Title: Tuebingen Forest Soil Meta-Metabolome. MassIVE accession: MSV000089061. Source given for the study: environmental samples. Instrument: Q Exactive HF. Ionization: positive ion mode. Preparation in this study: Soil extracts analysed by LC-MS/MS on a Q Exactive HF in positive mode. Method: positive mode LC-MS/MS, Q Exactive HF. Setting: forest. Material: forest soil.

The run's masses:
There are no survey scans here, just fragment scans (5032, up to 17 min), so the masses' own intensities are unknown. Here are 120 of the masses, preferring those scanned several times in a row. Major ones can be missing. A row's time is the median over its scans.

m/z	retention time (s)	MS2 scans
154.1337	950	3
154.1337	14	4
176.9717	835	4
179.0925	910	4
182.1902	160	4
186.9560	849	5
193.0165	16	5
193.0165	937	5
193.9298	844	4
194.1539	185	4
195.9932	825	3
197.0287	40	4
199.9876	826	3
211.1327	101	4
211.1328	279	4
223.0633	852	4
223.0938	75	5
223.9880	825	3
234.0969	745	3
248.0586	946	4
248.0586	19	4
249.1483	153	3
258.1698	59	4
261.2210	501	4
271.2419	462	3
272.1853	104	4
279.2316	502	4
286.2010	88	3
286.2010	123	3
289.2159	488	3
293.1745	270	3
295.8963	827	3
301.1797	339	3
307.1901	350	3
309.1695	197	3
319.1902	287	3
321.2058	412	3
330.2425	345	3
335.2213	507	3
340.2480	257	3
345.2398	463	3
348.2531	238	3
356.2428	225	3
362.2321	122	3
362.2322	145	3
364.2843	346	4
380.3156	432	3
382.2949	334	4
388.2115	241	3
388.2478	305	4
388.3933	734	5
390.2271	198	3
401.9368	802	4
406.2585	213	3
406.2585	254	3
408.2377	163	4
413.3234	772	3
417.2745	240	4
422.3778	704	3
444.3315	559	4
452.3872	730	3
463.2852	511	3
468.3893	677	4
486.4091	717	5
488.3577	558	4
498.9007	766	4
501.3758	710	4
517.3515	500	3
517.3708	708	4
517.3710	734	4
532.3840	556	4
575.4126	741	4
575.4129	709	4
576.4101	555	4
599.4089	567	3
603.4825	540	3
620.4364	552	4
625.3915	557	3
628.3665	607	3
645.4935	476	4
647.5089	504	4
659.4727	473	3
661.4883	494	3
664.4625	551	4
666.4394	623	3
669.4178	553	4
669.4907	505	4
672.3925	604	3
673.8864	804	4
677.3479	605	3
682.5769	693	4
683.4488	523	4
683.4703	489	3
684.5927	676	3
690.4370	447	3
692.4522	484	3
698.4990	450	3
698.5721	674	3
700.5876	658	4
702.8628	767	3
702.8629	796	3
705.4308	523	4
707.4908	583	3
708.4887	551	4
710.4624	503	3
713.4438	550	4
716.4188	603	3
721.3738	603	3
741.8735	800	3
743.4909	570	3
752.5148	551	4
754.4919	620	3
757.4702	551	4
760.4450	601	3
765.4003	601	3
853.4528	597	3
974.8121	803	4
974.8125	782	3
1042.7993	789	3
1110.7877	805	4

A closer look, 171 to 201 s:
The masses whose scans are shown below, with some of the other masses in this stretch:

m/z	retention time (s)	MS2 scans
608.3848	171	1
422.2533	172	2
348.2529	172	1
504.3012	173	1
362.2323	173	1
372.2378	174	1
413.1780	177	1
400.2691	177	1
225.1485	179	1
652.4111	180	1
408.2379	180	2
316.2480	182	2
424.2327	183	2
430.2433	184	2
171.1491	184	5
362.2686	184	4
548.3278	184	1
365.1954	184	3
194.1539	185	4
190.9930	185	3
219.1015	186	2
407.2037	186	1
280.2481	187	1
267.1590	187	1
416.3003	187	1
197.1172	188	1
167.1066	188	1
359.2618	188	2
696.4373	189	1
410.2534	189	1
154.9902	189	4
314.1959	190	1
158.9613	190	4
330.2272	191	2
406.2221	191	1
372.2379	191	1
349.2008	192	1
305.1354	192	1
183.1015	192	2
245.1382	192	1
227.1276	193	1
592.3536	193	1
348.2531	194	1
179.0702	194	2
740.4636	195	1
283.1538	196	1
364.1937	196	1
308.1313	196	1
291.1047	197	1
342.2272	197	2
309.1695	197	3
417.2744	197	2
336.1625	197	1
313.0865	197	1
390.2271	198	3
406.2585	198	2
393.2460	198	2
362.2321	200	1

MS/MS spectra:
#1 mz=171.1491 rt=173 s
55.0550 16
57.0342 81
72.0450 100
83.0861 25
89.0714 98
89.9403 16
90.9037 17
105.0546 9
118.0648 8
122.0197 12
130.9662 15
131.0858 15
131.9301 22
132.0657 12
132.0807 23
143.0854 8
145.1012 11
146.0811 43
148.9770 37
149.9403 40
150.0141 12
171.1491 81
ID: C9H19N2O+; most likely C9H18N2O as [M+H]+. No structure assigned. Estimated probability 0.81.
Annotated peaks:
55.0550 C4H7+
57.0342 C3H5O+
72.0450 C3H6NO+ (loss of C6H13N)
83.0861 C6H11+ (loss of C3H8N2O)
89.0714 C3H9N2O+ (loss of C6H10)
171.1491 precursor

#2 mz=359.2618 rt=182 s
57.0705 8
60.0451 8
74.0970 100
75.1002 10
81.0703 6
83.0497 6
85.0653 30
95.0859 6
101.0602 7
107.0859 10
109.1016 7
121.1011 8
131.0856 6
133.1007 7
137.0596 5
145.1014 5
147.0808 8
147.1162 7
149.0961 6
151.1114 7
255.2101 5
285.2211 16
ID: Low-mass fragments fit 109.1016 C8H13+, 107.0859 C8H11+, 101.0602 C5H9O2+, 95.0859 C7H11+, 85.0653 C5H9O+, 83.0497 C5H7O+, 81.0703 C6H9+, 74.0970 C4H12N+.

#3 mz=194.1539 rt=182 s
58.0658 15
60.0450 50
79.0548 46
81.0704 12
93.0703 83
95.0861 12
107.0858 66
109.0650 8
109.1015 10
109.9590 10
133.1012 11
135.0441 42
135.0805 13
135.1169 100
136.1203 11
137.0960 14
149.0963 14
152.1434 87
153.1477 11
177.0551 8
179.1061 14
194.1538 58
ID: C12H20NO+; most likely C12H19NO as [M+H]+. No structure assigned. Estimated probability 0.79.
Annotated peaks:
58.0658 C3H8N+
60.0450 C2H6NO+
79.0548 C6H7+
81.0704 C6H9+
93.0703 C7H9+
95.0861 C7H11+ (loss of C5H9NO)
107.0858 C8H11+ (loss of C4H9NO)
109.0650 C7H9O+ (loss of C5H11N)
109.1015 C8H13+ (loss of C4H7NO)
135.0805 C9H11O+ (loss of C3H9N)
137.0960 C9H13O+ (loss of C3H7N)
152.1434 C10H18N+ (loss of C2H2O)
194.1538 precursor

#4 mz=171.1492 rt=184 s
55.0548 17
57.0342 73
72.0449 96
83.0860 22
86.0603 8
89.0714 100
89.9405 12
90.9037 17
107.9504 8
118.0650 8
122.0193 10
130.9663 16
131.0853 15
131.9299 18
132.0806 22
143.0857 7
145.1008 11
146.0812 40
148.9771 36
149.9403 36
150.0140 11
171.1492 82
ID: C9H19N2O+; most likely C9H18N2O as [M+H]+. No structure assigned. Estimated probability 0.81.
Annotated peaks:
55.0548 C4H7+
57.0342 C3H5O+
72.0449 C3H6NO+ (loss of C6H13N)
83.0860 C6H11+ (loss of C3H8N2O)
86.0603 C4H8NO+ (loss of C5H11N)
89.0714 C3H9N2O+ (loss of C6H10)
171.1492 precursor

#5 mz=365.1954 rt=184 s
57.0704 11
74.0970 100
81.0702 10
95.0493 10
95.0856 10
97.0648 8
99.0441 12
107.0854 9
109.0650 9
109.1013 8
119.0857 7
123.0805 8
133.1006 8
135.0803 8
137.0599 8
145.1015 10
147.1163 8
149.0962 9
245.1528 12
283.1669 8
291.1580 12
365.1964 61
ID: The ion is C20H29O6+.

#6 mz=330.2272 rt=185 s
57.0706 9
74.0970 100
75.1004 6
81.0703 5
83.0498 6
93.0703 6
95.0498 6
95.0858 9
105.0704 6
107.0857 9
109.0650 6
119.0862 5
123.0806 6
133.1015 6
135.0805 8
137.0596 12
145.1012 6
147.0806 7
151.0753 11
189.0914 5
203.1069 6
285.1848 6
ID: Tentative composition C17H32NO5+. Estimated probability 0.86.
Annotated peaks:
57.0706 C4H9+
81.0703 C6H9+
83.0498 C5H7O+
93.0703 C7H9+
95.0498 C6H7O+
95.0858 C7H11+
105.0704 C8H9+
107.0857 C8H11+
109.0650 C7H9O+
119.0862 C9H11+
123.0806 C8H11O+
135.0805 C9H11O+
137.0596 C8H9O2+
151.0753 C9H11O2+

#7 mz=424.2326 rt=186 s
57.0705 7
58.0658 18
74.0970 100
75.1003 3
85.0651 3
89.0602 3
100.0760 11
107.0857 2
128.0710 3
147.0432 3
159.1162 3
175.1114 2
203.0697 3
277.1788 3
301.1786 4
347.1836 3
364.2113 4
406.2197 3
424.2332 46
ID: Tentative composition C22H34NO7+. This scan alone may not settle the call. Estimated probability 0.75.
Annotated peaks:
57.0705 C4H9+
58.0658 C3H8N+
74.0970 C4H12N+
100.0760 C5H10NO+
364.2113 C20H30NO5+ (loss of C2H4O2)
424.2332 precursor

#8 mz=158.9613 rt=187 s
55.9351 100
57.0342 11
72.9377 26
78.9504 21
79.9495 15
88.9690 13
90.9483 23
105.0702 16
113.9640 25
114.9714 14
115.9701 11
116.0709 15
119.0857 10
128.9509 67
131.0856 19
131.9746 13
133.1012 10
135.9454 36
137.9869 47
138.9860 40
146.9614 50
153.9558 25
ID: Likely salt cluster ion. Estimated probability 0.80.

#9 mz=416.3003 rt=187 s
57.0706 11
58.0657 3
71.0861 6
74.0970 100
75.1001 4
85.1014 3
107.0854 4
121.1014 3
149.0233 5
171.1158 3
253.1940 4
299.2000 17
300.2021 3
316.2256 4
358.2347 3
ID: Tentative composition C22H42NO6+. Estimated probability 0.65.
Annotated peaks:
57.0706 C4H9+
71.0861 C5H11+
107.0854 C8H11+
149.0233 C8H5O3+
299.2000 C20H27O2+

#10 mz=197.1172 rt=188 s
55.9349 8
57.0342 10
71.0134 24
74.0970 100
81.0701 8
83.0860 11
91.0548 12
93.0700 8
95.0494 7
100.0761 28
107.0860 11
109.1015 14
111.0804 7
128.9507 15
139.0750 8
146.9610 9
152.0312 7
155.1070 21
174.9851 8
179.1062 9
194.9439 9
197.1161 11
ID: The ion is C11H17O3+. Some main peaks are unassigned, so the spectrum may be mixed.

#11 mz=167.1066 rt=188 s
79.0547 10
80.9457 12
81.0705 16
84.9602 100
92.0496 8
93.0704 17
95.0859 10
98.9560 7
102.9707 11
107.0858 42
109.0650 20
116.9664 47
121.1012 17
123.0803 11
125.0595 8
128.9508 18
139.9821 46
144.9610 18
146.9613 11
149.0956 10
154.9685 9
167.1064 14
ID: C10H15O2+; most likely C10H14O2 as [M+H]+. No structure assigned. Some main peaks are unassigned, so the spectrum may be mixed.

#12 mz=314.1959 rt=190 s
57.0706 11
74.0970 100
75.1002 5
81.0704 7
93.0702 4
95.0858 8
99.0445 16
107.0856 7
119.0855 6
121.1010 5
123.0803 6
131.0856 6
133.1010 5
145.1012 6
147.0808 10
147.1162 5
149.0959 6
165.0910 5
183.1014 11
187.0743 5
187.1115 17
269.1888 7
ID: The ion is C16H28NO5+. Estimated probability 0.99.
Annotated peaks:
57.0706 C4H9+
81.0704 C6H9+
93.0702 C7H9+
95.0858 C7H11+
99.0445 C5H7O2+
107.0856 C8H11+
119.0855 C9H11+
123.0803 C8H11O+
165.0910 C10H13O2+
183.1014 C10H15O3+
187.1115 C13H15O+

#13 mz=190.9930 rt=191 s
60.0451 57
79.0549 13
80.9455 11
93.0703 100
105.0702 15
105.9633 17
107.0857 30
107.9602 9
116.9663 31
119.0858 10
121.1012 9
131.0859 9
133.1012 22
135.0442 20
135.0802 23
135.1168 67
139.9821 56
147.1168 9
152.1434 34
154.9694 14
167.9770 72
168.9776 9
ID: Likely inorganic or metal-containing ion. This scan alone may not settle the call. Estimated probability 0.78.

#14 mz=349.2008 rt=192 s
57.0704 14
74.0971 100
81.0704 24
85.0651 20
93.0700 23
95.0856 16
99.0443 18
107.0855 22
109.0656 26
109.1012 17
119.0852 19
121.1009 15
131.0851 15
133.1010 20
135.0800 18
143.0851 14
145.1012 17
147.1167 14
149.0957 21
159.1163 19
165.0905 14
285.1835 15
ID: C20H29O5+; most likely C20H28O5 as [M+H]+. No structure assigned. Estimated probability 0.92.
Annotated peaks:
57.0704 C4H9+
81.0704 C6H9+
85.0651 C5H9O+
93.0700 C7H9+
95.0856 C7H11+
99.0443 C5H7O2+
107.0855 C8H11+
109.0656 C7H9O+
109.1012 C8H13+
119.0852 C9H11+
135.0800 C9H11O+
143.0851 C11H11+
165.0905 C10H13O2+

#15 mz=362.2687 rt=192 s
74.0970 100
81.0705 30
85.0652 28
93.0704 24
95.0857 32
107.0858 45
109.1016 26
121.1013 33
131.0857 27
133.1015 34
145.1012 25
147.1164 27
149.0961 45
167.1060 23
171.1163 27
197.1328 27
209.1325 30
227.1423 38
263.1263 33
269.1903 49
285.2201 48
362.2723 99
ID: Low-mass fragments fit 109.1016 C8H13+, 107.0858 C8H11+, 95.0857 C7H11+, 93.0704 C7H9+, 85.0652 C5H9O+, 81.0705 C6H9+, 74.0970 C4H12N+.

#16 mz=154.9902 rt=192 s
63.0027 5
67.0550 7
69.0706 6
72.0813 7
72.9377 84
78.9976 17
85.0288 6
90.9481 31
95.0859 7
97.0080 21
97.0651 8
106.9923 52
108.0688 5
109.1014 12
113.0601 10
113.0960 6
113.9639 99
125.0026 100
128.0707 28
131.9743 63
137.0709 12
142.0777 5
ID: Reads as iron adduct ion (FeC4H7N2O+). Estimated probability 0.90.

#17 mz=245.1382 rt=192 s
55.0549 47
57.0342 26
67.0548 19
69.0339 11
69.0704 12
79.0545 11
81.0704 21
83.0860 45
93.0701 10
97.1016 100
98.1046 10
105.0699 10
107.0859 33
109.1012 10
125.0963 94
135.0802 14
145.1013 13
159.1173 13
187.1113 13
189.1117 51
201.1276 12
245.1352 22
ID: The ion is C12H21O5+. Estimated probability 1.00.
Annotated peaks:
55.0549 C4H7+
57.0342 C3H5O+
67.0548 C5H7+
69.0339 C4H5O+
69.0704 C5H9+
79.0545 C6H7+
81.0704 C6H9+
83.0860 C6H11+
93.0701 C7H9+
97.1016 C7H13+
105.0699 C8H9+
107.0859 C8H11+
109.1012 C8H13+
125.0963 C8H13O+
135.0802 C9H11O+
189.1117 C9H17O4+ (loss of C3H4O)

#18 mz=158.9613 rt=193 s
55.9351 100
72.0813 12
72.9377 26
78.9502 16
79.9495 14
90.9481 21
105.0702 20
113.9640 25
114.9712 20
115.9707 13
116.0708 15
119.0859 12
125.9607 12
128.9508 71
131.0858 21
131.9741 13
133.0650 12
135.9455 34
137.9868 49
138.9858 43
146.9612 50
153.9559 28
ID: Likely salt cluster ion. Estimated probability 0.80.

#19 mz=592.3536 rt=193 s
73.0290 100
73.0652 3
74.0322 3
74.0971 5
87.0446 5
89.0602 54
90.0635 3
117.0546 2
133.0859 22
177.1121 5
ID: C25H54NO14+; most likely C25H50O14 as [M+NH4]+. No structure assigned. Estimated probability 0.98.
Candidates for C25H50O14 [M+NH4]+, with the chance of each:
O=COCCOCCOCCOCCOCCOCCOCCOCCOCCOCCOCCOCCO (in silico) 19%
COC(=O)COCCOCCOCCOCCOCCOCCOCCOCCOCCOCCOCCO 5%
O=C(O)CCOCCOCCOCCOCCOCCOCCOCCOCCOCCOCCOCCO 4%
not listed 72%
Annotated peaks:
73.0290 C3H5O2+
87.0446 C4H7O2+
89.0602 C4H9O2+
177.1121 C8H17O4+

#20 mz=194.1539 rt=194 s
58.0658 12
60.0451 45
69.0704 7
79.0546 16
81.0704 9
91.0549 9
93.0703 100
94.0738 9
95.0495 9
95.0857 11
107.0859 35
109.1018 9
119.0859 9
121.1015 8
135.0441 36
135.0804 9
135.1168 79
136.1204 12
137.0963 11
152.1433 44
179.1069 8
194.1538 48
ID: C12H20NO+; most likely C12H19NO as [M+H]+. No structure assigned. Estimated probability 0.79.
Annotated peaks:
58.0658 C3H8N+
60.0451 C2H6NO+
69.0704 C5H9+
79.0546 C6H7+
81.0704 C6H9+
91.0549 C7H7+
93.0703 C7H9+
95.0495 C6H7O+ (loss of C6H13N)
95.0857 C7H11+ (loss of C5H9NO)
107.0859 C8H11+ (loss of C4H9NO)
109.1018 C8H13+ (loss of C4H7NO)
119.0859 C9H11+ (loss of C3H9NO)
135.0804 C9H11O+ (loss of C3H9N)
137.0963 C9H13O+ (loss of C3H7N)
152.1433 C10H18N+ (loss of C2H2O)
194.1538 precursor

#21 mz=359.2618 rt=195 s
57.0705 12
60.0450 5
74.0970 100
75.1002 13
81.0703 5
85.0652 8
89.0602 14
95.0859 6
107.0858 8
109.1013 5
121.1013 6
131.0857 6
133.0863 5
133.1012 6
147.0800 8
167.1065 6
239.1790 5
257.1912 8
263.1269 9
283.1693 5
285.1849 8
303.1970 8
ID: Tentative composition C19H36NO5+. What was isolated is the M+1 isotope of that ion. Estimated probability 0.57.

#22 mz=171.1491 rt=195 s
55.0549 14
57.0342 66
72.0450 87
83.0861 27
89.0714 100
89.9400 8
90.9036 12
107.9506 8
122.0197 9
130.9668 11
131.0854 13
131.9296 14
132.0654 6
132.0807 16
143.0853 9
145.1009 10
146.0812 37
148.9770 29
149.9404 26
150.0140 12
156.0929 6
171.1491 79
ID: C9H19N2O+; most likely C9H18N2O as [M+H]+. No structure assigned. Estimated probability 0.81.
Annotated peaks:
55.0549 C4H7+
57.0342 C3H5O+
72.0450 C3H6NO+ (loss of C6H13N)
83.0861 C6H11+ (loss of C3H8N2O)
89.0714 C3H9N2O+ (loss of C6H10)
171.1491 precursor

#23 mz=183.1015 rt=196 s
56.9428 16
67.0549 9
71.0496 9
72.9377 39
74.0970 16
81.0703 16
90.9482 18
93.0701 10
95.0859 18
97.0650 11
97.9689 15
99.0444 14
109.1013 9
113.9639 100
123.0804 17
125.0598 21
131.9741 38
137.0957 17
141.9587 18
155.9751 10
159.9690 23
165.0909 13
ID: Tentative composition C10H15O3+. Some main peaks are unassigned, so the spectrum may be mixed.

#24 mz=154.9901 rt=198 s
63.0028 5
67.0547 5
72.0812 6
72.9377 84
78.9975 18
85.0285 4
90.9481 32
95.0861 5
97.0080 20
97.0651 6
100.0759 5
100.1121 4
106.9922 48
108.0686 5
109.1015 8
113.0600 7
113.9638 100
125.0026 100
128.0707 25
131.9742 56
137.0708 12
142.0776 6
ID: Reads as iron adduct ion (FeC4H7N2O+). Estimated probability 0.90.

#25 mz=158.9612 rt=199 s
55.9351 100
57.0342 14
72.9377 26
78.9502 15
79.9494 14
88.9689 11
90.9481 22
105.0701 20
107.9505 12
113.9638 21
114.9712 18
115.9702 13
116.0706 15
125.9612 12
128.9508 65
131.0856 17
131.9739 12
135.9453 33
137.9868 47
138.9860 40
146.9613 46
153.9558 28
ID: Likely inorganic or metal-containing ion. Estimated probability 0.80.

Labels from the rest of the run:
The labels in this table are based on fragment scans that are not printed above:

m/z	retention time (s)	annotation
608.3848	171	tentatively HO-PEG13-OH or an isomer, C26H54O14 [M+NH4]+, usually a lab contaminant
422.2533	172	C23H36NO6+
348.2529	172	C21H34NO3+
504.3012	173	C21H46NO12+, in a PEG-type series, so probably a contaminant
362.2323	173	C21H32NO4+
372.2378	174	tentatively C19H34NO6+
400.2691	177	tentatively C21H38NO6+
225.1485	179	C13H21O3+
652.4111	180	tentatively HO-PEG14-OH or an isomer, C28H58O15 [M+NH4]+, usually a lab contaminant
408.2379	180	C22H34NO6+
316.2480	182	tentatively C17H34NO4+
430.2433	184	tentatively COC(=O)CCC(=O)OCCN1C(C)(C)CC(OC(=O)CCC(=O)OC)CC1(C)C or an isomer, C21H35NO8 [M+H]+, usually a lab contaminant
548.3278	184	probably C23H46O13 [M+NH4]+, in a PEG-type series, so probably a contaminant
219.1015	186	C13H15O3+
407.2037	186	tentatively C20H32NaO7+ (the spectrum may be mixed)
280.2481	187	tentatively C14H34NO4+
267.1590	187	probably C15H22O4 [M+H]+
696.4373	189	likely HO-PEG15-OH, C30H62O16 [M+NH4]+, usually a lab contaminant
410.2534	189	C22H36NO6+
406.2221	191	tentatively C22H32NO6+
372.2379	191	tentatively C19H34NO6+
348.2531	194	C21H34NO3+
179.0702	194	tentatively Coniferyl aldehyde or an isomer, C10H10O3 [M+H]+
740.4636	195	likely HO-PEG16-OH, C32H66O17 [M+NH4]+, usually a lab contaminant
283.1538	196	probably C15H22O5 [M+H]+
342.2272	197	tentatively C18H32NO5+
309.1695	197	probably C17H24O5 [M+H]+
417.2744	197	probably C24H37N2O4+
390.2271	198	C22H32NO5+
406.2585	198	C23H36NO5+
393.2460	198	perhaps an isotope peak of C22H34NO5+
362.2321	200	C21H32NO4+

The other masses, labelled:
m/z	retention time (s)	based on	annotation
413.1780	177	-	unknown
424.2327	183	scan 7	tentatively C22H34NO7+
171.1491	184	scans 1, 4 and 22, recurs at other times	probably C9H18N2O [M+H]+ (perhaps background, or a peak's tail)
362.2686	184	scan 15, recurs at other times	unknown (perhaps background, or a peak's tail)
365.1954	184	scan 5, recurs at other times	probably C20H29O6+ (perhaps background, or a peak's tail)
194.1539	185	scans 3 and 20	probably C12H19NO [M+H]+
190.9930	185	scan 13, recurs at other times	probably an inorganic or metal-containing ion (perhaps background, or a peak's tail)
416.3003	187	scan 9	tentatively C22H42NO6+
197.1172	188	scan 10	probably C11H17O3+ (the spectrum may be mixed)
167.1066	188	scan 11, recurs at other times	probably C10H14O2 [M+H]+ (the spectrum may be mixed) (perhaps background, or a peak's tail)
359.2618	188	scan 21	perhaps an isotope peak of C19H36NO5+
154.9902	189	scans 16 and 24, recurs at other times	probably an iron adduct ion (perhaps background, or a peak's tail)
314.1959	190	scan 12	C16H28NO5+
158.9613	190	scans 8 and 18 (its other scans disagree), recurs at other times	probably a salt cluster ion (perhaps background, or a peak's tail)
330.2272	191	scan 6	tentatively C17H32NO5+
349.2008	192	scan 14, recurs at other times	probably C20H28O5 [M+H]+ (perhaps background, or a peak's tail)
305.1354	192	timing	probably [M+Na]+ of the molecule that gives 283.1538 (C15H22O5)
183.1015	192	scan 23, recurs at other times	tentatively C10H15O3+ (the spectrum may be mixed) (perhaps background, or a peak's tail)
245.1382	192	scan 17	C12H21O5+
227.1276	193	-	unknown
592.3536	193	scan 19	probably C25H50O14 [M+NH4]+
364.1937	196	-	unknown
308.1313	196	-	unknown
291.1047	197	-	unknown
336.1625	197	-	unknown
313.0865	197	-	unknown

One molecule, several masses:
- At 196 s, 2 masses probably come from one molecule, C15H22O5: 283.1538 [M+H]+ and 305.1354 [M+Na]+.